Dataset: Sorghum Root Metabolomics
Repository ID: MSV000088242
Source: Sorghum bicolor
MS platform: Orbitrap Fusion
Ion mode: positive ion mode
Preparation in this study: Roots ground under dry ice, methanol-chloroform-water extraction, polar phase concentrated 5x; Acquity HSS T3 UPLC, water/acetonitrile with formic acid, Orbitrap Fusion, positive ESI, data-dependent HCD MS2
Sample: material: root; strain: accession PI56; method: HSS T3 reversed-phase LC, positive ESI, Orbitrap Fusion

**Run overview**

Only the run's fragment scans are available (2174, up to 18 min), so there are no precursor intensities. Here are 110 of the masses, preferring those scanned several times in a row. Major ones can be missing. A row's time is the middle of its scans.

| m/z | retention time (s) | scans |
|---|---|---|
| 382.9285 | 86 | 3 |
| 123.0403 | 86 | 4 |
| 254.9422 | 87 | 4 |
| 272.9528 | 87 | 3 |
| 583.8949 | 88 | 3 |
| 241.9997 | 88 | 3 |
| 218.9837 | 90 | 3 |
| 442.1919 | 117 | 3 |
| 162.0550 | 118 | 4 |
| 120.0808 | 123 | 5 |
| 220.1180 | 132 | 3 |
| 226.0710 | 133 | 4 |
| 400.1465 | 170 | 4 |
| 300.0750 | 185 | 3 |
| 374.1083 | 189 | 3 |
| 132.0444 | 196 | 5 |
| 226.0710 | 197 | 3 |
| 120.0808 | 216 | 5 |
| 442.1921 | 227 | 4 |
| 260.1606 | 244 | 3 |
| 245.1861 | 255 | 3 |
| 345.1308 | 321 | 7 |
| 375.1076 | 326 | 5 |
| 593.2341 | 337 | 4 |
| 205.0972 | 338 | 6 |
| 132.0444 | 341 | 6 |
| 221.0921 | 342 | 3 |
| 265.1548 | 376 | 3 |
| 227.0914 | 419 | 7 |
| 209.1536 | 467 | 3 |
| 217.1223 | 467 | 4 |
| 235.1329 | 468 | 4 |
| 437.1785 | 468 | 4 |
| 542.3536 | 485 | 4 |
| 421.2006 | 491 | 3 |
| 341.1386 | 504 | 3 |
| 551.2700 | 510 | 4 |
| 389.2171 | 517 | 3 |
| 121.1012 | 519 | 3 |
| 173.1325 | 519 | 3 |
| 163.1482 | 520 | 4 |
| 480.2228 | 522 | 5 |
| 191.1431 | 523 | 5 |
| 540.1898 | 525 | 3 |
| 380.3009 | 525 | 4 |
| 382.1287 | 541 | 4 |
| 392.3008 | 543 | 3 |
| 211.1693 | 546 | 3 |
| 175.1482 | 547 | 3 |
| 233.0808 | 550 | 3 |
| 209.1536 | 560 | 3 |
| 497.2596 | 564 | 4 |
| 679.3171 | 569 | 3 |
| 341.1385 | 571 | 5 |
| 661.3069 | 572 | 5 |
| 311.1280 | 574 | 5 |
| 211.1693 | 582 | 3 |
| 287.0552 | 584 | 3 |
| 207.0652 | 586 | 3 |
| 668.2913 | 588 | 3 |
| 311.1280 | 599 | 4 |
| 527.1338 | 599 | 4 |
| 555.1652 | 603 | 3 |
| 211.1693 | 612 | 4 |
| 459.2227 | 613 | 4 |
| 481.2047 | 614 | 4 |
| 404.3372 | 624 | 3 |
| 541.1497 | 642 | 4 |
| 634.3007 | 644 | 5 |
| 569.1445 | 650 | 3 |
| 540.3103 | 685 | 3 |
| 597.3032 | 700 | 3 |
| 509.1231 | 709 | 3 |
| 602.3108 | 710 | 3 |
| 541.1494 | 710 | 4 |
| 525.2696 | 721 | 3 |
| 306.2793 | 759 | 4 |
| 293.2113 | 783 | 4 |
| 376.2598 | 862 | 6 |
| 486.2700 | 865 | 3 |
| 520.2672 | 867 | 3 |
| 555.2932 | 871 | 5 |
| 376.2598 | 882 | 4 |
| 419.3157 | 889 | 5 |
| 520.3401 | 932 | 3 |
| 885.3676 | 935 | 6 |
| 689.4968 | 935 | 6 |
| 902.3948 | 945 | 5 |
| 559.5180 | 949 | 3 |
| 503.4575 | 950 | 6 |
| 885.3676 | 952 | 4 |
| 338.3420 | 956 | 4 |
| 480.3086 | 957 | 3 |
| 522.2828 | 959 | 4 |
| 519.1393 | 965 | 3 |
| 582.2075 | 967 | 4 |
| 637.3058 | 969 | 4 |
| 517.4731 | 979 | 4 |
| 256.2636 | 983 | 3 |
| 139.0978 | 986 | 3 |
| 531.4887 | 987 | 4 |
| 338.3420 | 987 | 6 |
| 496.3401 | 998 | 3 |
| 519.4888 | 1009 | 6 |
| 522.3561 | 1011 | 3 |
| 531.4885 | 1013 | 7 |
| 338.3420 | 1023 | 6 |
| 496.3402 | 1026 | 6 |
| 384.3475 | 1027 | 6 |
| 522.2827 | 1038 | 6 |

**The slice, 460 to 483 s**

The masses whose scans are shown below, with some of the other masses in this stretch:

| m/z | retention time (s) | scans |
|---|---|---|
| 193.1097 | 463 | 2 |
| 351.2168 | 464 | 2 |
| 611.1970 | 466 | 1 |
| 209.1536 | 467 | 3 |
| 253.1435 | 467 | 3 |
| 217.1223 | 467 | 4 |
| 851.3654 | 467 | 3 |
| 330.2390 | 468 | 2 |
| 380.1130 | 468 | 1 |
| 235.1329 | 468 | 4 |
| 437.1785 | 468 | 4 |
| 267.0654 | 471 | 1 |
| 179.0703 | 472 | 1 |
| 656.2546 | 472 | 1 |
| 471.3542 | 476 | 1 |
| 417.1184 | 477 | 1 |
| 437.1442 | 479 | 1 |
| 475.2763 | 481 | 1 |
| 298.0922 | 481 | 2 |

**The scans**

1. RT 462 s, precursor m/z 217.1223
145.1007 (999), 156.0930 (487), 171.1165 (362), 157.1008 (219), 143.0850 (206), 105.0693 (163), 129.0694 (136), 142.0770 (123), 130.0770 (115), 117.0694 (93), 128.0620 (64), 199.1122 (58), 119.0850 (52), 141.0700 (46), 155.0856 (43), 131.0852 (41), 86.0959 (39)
Composition C14H17O2+; not identified further.
Peak assignments:
  m/z 171.1165 C13H15+ loss of CH2O2
  m/z 157.1008 C12H13+ loss of C2H4O2
  m/z 156.0930 C12H12+•
  m/z 155.0856 C12H11+ loss of C2H6O2
  m/z 145.1007 C11H13+ loss of C3H4O2
  m/z 143.0850 C11H11+ loss of C3H6O2
  m/z 142.0770 C11H10+•
  m/z 141.0700 C11H9+ loss of C3H8O2
  m/z 131.0852 C10H11+ loss of C4H6O2
  m/z 130.0770 C10H10+•
  m/z 129.0694 C10H9+ loss of C4H8O2
  m/z 119.0850 C9H11+ loss of C5H6O2
  m/z 117.0694 C9H9+
  m/z 105.0693 C8H9+

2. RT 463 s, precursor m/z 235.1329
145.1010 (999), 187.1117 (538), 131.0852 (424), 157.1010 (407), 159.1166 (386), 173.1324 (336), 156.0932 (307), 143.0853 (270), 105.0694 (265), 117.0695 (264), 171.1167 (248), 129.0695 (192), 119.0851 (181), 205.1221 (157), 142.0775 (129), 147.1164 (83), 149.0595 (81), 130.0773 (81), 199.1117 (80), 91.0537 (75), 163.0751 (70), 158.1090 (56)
Ion C14H19O3+, likely [M+H]+ of C14H18O3; structure open.
Peak assignments:
  m/z 205.1221 C13H17O2+ loss of CH2O
  m/z 199.1117 C14H15O+ loss of 2 H2O
  m/z 187.1117 C13H15O+ loss of CH4O2
  m/z 173.1324 C13H17+ loss of CH2O3
  m/z 171.1167 C13H15+ loss of CH2O2 + H2O
  m/z 163.0751 C10H11O2+ loss of C4H8O
  m/z 159.1166 C12H15+ loss of C2H4O3
  m/z 157.1010 C12H13+ loss of C2H6O3
  m/z 156.0932 C12H12+•
  m/z 149.0595 C9H9O2+ loss of C5H10O
  m/z 147.1164 C11H15+ loss of C3H4O3
  m/z 145.1010 C11H13+ loss of C3H6O3
  m/z 143.0853 C11H11+ loss of C3H8O3
  m/z 142.0775 C11H10+•
  m/z 131.0852 C10H11+
  m/z 129.0695 C10H9+
  m/z 119.0851 C9H11+
  m/z 117.0695 C9H9+
  m/z 105.0694 C8H9+
  m/z 91.0537 C7H7+
Possible structures for C14H18O3 [M+H]+ (probability):
  Pterosin G, Cc1cc2c(c(C)c1CCO)C(=O)C(CO)C2 0.11
  CC1=CC2CC(C)(C)C(O)C2C2=C1COC2=O 0.04
  not listed 0.85

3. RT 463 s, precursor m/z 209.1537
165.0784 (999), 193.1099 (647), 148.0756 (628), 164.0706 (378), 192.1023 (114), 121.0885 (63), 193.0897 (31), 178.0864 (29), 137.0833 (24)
Composition C13H21O2+; not identified further. This scan alone may not settle the call. Some main peaks are unassigned, so the spectrum may be mixed.

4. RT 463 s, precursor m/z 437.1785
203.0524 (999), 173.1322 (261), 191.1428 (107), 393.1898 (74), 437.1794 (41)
Ion C20H30NaO9+, likely [M+Na]+ of C20H30O9; structure open.
Peak assignments:
  m/z 437.1794 C20H30NaO9+ precursor
  m/z 203.0524 C6H12NaO6+
  m/z 191.1428 C13H19O+
  m/z 173.1322 C13H17+

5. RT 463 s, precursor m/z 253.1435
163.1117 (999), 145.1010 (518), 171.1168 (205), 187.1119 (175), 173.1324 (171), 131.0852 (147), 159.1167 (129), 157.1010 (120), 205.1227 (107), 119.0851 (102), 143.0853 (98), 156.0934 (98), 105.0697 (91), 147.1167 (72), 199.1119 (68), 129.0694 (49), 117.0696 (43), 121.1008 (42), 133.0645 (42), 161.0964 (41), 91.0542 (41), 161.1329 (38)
Ion C14H21O4+, likely [M+H]+ of C14H20O4; structure open.
Peak assignments:
  m/z 199.1119 C14H15O+ loss of 3 H2O
  m/z 187.1119 C13H15O+
  m/z 173.1324 C13H17+ loss of CH4O4
  m/z 171.1168 C13H15+
  m/z 163.1117 C11H15O+ loss of C3H6O3
  m/z 161.0964 C11H13O+ loss of C3H8O3
  m/z 159.1167 C12H15+ loss of C2H6O4
  m/z 157.1010 C12H13+
  m/z 147.1167 C11H15+
  m/z 145.1010 C11H13+
  m/z 143.0853 C11H11+
  m/z 133.0645 C9H9O+
  m/z 131.0852 C10H11+
  m/z 129.0694 C10H9+
  m/z 121.1008 C9H13+
  m/z 119.0851 C9H11+
  m/z 117.0696 C9H9+
  m/z 105.0697 C8H9+
  m/z 91.0542 C7H7+

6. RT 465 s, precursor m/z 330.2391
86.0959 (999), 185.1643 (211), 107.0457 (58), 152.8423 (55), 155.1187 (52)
Tentative composition C16H32N3O4+.
Peak assignments:
  m/z 185.1643 C10H21N2O+
  m/z 107.0457 C2H7N2O3+
  m/z 86.0959 C5H12N+
Possible structures for C16H31N3O4 [M+H]+ (probability):
  CCCCC(CN(O)C=O)C(=O)NC(C(=O)N(C)C)C(C)(C)C 0.13
  Leu-Val-Val, CC(C)CC(N)C(=O)NC(C(=O)NC(C(=O)O)C(C)C)C(C)C 0.09
  Ile-Val-Val, CCC(C)C(N)C(=O)NC(C(=O)NC(C(=O)O)C(C)C)C(C)C 0.07
  not listed 0.71

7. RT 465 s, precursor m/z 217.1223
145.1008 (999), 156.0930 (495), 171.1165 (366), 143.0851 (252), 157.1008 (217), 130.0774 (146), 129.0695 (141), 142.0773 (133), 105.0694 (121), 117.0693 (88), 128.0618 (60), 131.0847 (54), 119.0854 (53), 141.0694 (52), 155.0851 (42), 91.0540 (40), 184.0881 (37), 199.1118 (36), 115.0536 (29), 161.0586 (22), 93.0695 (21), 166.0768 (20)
Appears at about the same time as scan 2, and together they fit one molecule, C14H18O3, as [M+H]+ there and [M+H-H2O]+ here. So this ion is probably C14H17O2+.
Peak assignments:
  m/z 171.1165 C13H15+ loss of CH2O2
  m/z 157.1008 C12H13+ loss of C2H4O2
  m/z 156.0930 C12H12+•
  m/z 155.0851 C12H11+ loss of C2H6O2
  m/z 145.1008 C11H13+ loss of C3H4O2
  m/z 143.0851 C11H11+ loss of C3H6O2
  m/z 142.0773 C11H10+•
  m/z 141.0694 C11H9+ loss of C3H8O2
  m/z 131.0847 C10H11+ loss of C4H6O2
  m/z 130.0774 C10H10+•
  m/z 129.0695 C10H9+ loss of C4H8O2
  m/z 119.0854 C9H11+ loss of C5H6O2
  m/z 117.0693 C9H9+
  m/z 105.0694 C8H9+

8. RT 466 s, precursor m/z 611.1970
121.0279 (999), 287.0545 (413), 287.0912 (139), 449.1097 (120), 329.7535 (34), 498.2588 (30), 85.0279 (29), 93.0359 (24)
Composition C28H35O15+; not identified further.
Peak assignments:
  m/z 287.0912 C16H15O5+
  m/z 287.0545 C15H11O6+
  m/z 121.0279 C7H5O2+

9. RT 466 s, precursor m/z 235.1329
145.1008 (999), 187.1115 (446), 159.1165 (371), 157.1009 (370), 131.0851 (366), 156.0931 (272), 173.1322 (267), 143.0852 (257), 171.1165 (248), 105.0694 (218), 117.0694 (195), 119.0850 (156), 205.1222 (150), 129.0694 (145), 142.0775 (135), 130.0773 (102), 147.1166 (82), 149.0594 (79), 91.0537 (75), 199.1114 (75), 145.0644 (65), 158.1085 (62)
Comes out with scan 5, and together they fit one molecule, C14H20O4, as [M+H]+ there and [M+H-H2O]+ here. That would make the ion C14H19O3+.
Peak assignments:
  m/z 205.1222 C13H17O2+ loss of CH2O
  m/z 199.1114 C14H15O+ loss of 2 H2O
  m/z 187.1115 C13H15O+ loss of CH4O2
  m/z 173.1322 C13H17+ loss of CH2O3
  m/z 171.1165 C13H15+ loss of CH2O2 + H2O
  m/z 159.1165 C12H15+ loss of C2H4O3
  m/z 157.1009 C12H13+ loss of C2H6O3
  m/z 156.0931 C12H12+•
  m/z 149.0594 C9H9O2+ loss of C5H10O
  m/z 147.1166 C11H15+ loss of C3H4O3
  m/z 145.1008 C11H13+ loss of C3H6O3
  m/z 145.0644 C10H9O+ loss of C4H10O2
  m/z 143.0852 C11H11+ loss of C3H8O3
  m/z 142.0775 C11H10+•
  m/z 131.0851 C10H11+
  m/z 130.0773 C10H10+•
  m/z 129.0694 C10H9+
  m/z 119.0850 C9H11+
  m/z 117.0694 C9H9+
  m/z 105.0694 C8H9+
  m/z 91.0537 C7H7+
Possible structures for C14H18O3 [M+H]+ (probability):
  Pterosin G, Cc1cc2c(c(C)c1CCO)C(=O)C(CO)C2 0.11
  CC1=CC2CC(C)(C)C(O)C2C2=C1COC2=O 0.04
  not listed 0.85

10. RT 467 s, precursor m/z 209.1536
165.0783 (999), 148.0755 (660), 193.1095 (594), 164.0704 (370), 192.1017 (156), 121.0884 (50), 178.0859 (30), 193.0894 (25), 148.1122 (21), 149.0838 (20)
Composition C13H21O2+; not identified further. This scan alone may not settle the call. Some main peaks are unassigned, so the spectrum may be mixed.

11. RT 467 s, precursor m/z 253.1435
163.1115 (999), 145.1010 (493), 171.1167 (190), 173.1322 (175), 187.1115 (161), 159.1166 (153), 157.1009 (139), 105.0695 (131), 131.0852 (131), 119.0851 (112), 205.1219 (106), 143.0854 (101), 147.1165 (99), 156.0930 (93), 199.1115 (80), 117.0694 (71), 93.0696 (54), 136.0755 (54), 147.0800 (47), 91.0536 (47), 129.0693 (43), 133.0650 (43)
Ion C14H21O4+, likely [M+H]+ of C14H20O4; structure open.
Peak assignments:
  m/z 205.1219 C13H17O2+ loss of CH4O2
  m/z 199.1115 C14H15O+ loss of 3 H2O
  m/z 187.1115 C13H15O+
  m/z 173.1322 C13H17+ loss of CH4O4
  m/z 171.1167 C13H15+
  m/z 163.1115 C11H15O+ loss of C3H6O3
  m/z 159.1166 C12H15+ loss of C2H6O4
  m/z 157.1009 C12H13+
  m/z 147.1165 C11H15+
  m/z 147.0800 C10H11O+
  m/z 145.1010 C11H13+
  m/z 143.0854 C11H11+
  m/z 133.0650 C9H9O+
  m/z 131.0852 C10H11+
  m/z 129.0693 C10H9+
  m/z 119.0851 C9H11+
  m/z 117.0694 C9H9+
  m/z 105.0695 C8H9+
  m/z 93.0696 C7H9+
  m/z 91.0536 C7H7+

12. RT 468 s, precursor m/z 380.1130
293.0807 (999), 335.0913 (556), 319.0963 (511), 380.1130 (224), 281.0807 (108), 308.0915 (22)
Tentative composition C21H18NO6+.
Peak assignments:
  m/z 380.1130 C21H18NO6+ precursor
  m/z 319.0963 C20H15O4+ loss of CH3NO2
  m/z 293.0807 C18H13O4+ loss of C3H5NO2
  m/z 281.0807 C17H13O4+ loss of C4H5NO2

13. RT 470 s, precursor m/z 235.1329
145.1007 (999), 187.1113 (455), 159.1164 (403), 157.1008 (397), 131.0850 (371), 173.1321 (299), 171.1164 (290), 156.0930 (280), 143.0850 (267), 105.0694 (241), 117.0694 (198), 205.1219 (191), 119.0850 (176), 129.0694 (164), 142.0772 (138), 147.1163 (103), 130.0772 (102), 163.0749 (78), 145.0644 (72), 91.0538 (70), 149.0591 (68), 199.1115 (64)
Appears at about the same time as scan 5, and together they fit one molecule, C14H20O4, as [M+H]+ there and [M+H-H2O]+ here. The ion is then C14H19O3+.
Peak assignments:
  m/z 205.1219 C13H17O2+ loss of CH2O
  m/z 199.1115 C14H15O+ loss of 2 H2O
  m/z 187.1113 C13H15O+ loss of CH4O2
  m/z 173.1321 C13H17+ loss of CH2O3
  m/z 171.1164 C13H15+ loss of CH2O2 + H2O
  m/z 163.0749 C10H11O2+ loss of C4H8O
  m/z 159.1164 C12H15+ loss of C2H4O3
  m/z 157.1008 C12H13+ loss of C2H6O3
  m/z 156.0930 C12H12+•
  m/z 149.0591 C9H9O2+ loss of C5H10O
  m/z 147.1163 C11H15+ loss of C3H4O3
  m/z 145.1007 C11H13+ loss of C3H6O3
  m/z 145.0644 C10H9O+ loss of C4H10O2
  m/z 143.0850 C11H11+ loss of C3H8O3
  m/z 142.0772 C11H10+•
  m/z 131.0850 C10H11+
  m/z 130.0772 C10H10+•
  m/z 129.0694 C10H9+
  m/z 119.0850 C9H11+
  m/z 117.0694 C9H9+
  m/z 105.0694 C8H9+
  m/z 91.0538 C7H7+
Possible structures for C14H18O3 [M+H]+ (probability):
  Pterosin G, Cc1cc2c(c(C)c1CCO)C(=O)C(CO)C2 0.11
  CC1=CC2CC(C)(C)C(O)C2C2=C1COC2=O 0.04
  not listed 0.85

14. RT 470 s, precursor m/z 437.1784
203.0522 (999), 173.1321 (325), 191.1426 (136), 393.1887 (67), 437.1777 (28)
Ion C20H30NaO9+, likely [M+Na]+ of C20H30O9; structure open.
Peak assignments:
  m/z 437.1777 C20H30NaO9+ precursor
  m/z 203.0522 C6H12NaO6+
  m/z 191.1426 C13H19O+
  m/z 173.1321 C13H17+

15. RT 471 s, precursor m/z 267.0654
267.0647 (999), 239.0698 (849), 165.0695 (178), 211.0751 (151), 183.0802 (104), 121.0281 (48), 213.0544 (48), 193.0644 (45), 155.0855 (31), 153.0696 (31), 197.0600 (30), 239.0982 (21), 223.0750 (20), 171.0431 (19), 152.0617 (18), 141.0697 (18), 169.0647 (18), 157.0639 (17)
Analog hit: 1,5-dihydroxyanthraquinone | O=C1c2cccc(O)c2C(=O)c2cccc(O)c21 | [M+H]+ | delta +26.0157 | +C2H2. So [M+H]+ of C16H10O4. The formula is firmer than the structure.
Peak assignments:
  m/z 267.0647 C16H11O4+ precursor
  m/z 239.0698 C15H11O3+ loss of CO
  m/z 223.0750 C15H11O2+ loss of CO2
  m/z 213.0544 C13H9O3+ loss of C3H2O
  m/z 211.0751 C14H11O2+ loss of C2O2
  m/z 197.0600 C13H9O2+ loss of C3H2O2
  m/z 193.0644 C14H9O+ loss of C2H2O3
  m/z 183.0802 C13H11O+ loss of C3O3
  m/z 169.0647 C12H9O+ loss of C4H2O3
  m/z 153.0696 C12H9+
  m/z 121.0281 C7H5O2+

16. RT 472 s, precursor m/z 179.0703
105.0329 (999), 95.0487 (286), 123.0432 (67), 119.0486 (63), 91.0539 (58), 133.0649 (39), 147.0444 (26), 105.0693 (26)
Composition C10H11O3+; not identified further.
Peak assignments:
  m/z 123.0432 C7H7O2+ loss of C3H4O
  m/z 119.0486 C8H7O+ loss of C2H4O2
  m/z 105.0329 C7H5O+ loss of C3H6O2
  m/z 95.0487 C6H7O+ loss of C4H4O2
  m/z 91.0539 C7H7+ loss of C3H4O3

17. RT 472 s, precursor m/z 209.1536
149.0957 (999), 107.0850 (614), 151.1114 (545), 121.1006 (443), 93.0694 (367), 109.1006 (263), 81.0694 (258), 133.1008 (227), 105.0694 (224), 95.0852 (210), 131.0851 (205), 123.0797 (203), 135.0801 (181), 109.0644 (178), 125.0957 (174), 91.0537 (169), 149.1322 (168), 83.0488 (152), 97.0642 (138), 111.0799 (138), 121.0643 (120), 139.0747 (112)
Composition C13H21O2+; not identified further.
Peak assignments:
  m/z 151.1114 C10H15O+ loss of C3H6O
  m/z 149.1322 C11H17+ loss of C2H4O2
  m/z 149.0957 C10H13O+ loss of C3H8O
  m/z 139.0747 C8H11O2+ loss of C5H10
  m/z 135.0801 C9H11O+ loss of C4H10O
  m/z 133.1008 C10H13+ loss of C3H8O2
  m/z 131.0851 C10H11+
  m/z 125.0957 C8H13O+ loss of C5H8O
  m/z 123.0797 C8H11O+ loss of C5H10O
  m/z 121.1006 C9H13+ loss of C4H8O2
  m/z 121.0643 C8H9O+ loss of C5H12O
  m/z 111.0799 C7H11O+ loss of C6H10O
  m/z 109.1006 C8H13+
  m/z 109.0644 C7H9O+
  m/z 107.0850 C8H11+
  m/z 105.0694 C8H9+
  m/z 97.0642 C6H9O+
  m/z 95.0852 C7H11+
  m/z 93.0694 C7H9+
  m/z 91.0537 C7H7+
  m/z 83.0488 C5H7O+
  m/z 81.0694 C6H9+

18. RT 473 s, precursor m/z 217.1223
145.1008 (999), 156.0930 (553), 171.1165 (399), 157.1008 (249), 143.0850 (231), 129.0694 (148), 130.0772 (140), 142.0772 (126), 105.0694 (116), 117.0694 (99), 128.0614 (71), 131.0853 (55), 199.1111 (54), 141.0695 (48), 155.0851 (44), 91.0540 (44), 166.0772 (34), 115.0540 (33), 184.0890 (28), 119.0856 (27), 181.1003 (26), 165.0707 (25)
Comes out with scan 2, and together they fit one molecule, C14H18O3, as [M+H]+ there and [M+H-H2O]+ here. That would make the ion C14H17O2+.
Peak assignments:
  m/z 199.1111 C14H15O+ loss of H2O
  m/z 171.1165 C13H15+ loss of CH2O2
  m/z 157.1008 C12H13+ loss of C2H4O2
  m/z 156.0930 C12H12+•
  m/z 155.0851 C12H11+ loss of C2H6O2
  m/z 145.1008 C11H13+ loss of C3H4O2
  m/z 143.0850 C11H11+ loss of C3H6O2
  m/z 142.0772 C11H10+•
  m/z 141.0695 C11H9+ loss of C3H8O2
  m/z 131.0853 C10H11+ loss of C4H6O2
  m/z 130.0772 C10H10+•
  m/z 129.0694 C10H9+ loss of C4H8O2
  m/z 117.0694 C9H9+
  m/z 105.0694 C8H9+
  m/z 91.0540 C7H7+

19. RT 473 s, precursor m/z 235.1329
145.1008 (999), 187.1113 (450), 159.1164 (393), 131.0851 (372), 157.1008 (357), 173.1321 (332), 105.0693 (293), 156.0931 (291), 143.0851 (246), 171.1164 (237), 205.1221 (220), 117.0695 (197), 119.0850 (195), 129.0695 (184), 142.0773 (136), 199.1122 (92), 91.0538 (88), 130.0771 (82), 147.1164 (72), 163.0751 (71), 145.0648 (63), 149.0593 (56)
Elutes with scan 5, and the two masses fit one molecule, C14H20O4, as [M+H]+ there and [M+H-H2O]+ here. The ion is then C14H19O3+.
Peak assignments:
  m/z 205.1221 C13H17O2+ loss of CH2O
  m/z 187.1113 C13H15O+ loss of CH4O2
  m/z 173.1321 C13H17+ loss of CH2O3
  m/z 171.1164 C13H15+ loss of CH2O2 + H2O
  m/z 163.0751 C10H11O2+ loss of C4H8O
  m/z 159.1164 C12H15+ loss of C2H4O3
  m/z 157.1008 C12H13+ loss of C2H6O3
  m/z 156.0931 C12H12+•
  m/z 149.0593 C9H9O2+ loss of C5H10O
  m/z 147.1164 C11H15+ loss of C3H4O3
  m/z 145.1008 C11H13+ loss of C3H6O3
  m/z 145.0648 C10H9O+ loss of C4H10O2
  m/z 143.0851 C11H11+ loss of C3H8O3
  m/z 142.0773 C11H10+•
  m/z 131.0851 C10H11+
  m/z 129.0695 C10H9+
  m/z 119.0850 C9H11+
  m/z 117.0695 C9H9+
  m/z 105.0693 C8H9+
  m/z 91.0538 C7H7+
Possible structures for C14H18O3 [M+H]+ (probability):
  Pterosin G, Cc1cc2c(c(C)c1CCO)C(=O)C(CO)C2 0.11
  CC1=CC2CC(C)(C)C(O)C2C2=C1COC2=O 0.04
  not listed 0.85

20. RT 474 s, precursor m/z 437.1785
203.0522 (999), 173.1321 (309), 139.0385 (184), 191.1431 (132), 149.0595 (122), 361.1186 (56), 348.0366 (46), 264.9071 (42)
Ion C20H30NaO9+, likely [M+Na]+ of C20H30O9; structure open.
Peak assignments:
  m/z 203.0522 C6H12NaO6+
  m/z 191.1431 C13H19O+
  m/z 173.1321 C13H17+
  m/z 149.0595 C9H9O2+
  m/z 139.0385 C7H7O3+

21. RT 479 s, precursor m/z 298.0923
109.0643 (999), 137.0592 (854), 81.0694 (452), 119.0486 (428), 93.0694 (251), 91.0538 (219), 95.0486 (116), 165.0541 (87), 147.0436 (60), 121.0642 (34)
Composition C13H16NO7+; not identified further. Class: Carboxylic acids and derivatives.
Peak assignments:
  m/z 165.0541 C9H9O3+
  m/z 147.0436 C9H7O2+
  m/z 137.0592 C8H9O2+
  m/z 119.0486 C8H7O+
  m/z 109.0643 C7H9O+
  m/z 95.0486 C6H7O+
  m/z 93.0694 C7H9+
  m/z 91.0538 C7H7+
  m/z 81.0694 C6H9+

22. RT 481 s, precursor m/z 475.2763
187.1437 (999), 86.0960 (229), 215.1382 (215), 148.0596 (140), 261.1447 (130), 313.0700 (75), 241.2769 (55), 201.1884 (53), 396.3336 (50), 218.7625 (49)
[M+H]+ of C21H38N4O8; a weak lead is CCC(C)C(N)C(=O)NC(CC(C)C)C(=O)NC(C(=O)NC(CCC(=O)O)C(=O)O)C(C)O or something close to it.
Peak assignments:
  m/z 215.1382 C10H19N2O3+
  m/z 187.1437 C9H19N2O2+
  m/z 148.0596 C5H10NO4+
  m/z 86.0960 C5H12N+

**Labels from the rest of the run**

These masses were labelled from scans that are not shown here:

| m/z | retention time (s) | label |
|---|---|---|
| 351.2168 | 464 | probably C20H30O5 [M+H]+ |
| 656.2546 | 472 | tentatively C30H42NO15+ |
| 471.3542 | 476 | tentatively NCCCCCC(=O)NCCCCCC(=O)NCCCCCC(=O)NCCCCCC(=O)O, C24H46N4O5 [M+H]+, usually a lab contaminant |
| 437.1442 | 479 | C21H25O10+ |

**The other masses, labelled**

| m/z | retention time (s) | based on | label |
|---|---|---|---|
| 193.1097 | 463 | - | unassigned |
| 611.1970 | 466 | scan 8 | C28H35O15+ |
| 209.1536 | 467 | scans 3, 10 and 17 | probably C13H21O2+ (the spectrum may be mixed) |
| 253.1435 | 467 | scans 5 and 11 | probably C14H20O4 [M+H]+ |
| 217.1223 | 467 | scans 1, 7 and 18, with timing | probably [M+H-2H2O]+ of the molecule that gives 253.1435 (C14H20O4) |
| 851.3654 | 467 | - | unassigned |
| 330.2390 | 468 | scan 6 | tentatively C16H32N3O4+ |
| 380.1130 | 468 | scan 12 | tentatively C21H18NO6+ |
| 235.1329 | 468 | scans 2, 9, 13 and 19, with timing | probably [M+H-H2O]+ of the molecule that gives 253.1435 (C14H20O4) |
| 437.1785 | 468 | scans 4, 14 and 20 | probably C20H30O9 [M+Na]+ |
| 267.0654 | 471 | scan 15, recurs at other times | probably C16H10O4 [M+H]+ (perhaps background, or a peak's tail) |
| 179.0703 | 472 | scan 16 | C10H11O3+ |
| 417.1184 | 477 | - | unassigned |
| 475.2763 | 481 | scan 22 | tentatively CCC(C)C(N)C(=O)NC(CC(C)C)C(=O)NC(C(=O)NC(CCC(=O)O)C(=O)O)C(C)O or an isomer, C21H38N4O8 [M+H]+ |
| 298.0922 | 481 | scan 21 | C13H16NO7+ |

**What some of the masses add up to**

- At 467 s, 3 masses probably come from one molecule, C14H20O4: 253.1435 [M+H]+, 235.1329 [M+H-H2O]+ and 217.1223 [M+H-2H2O]+.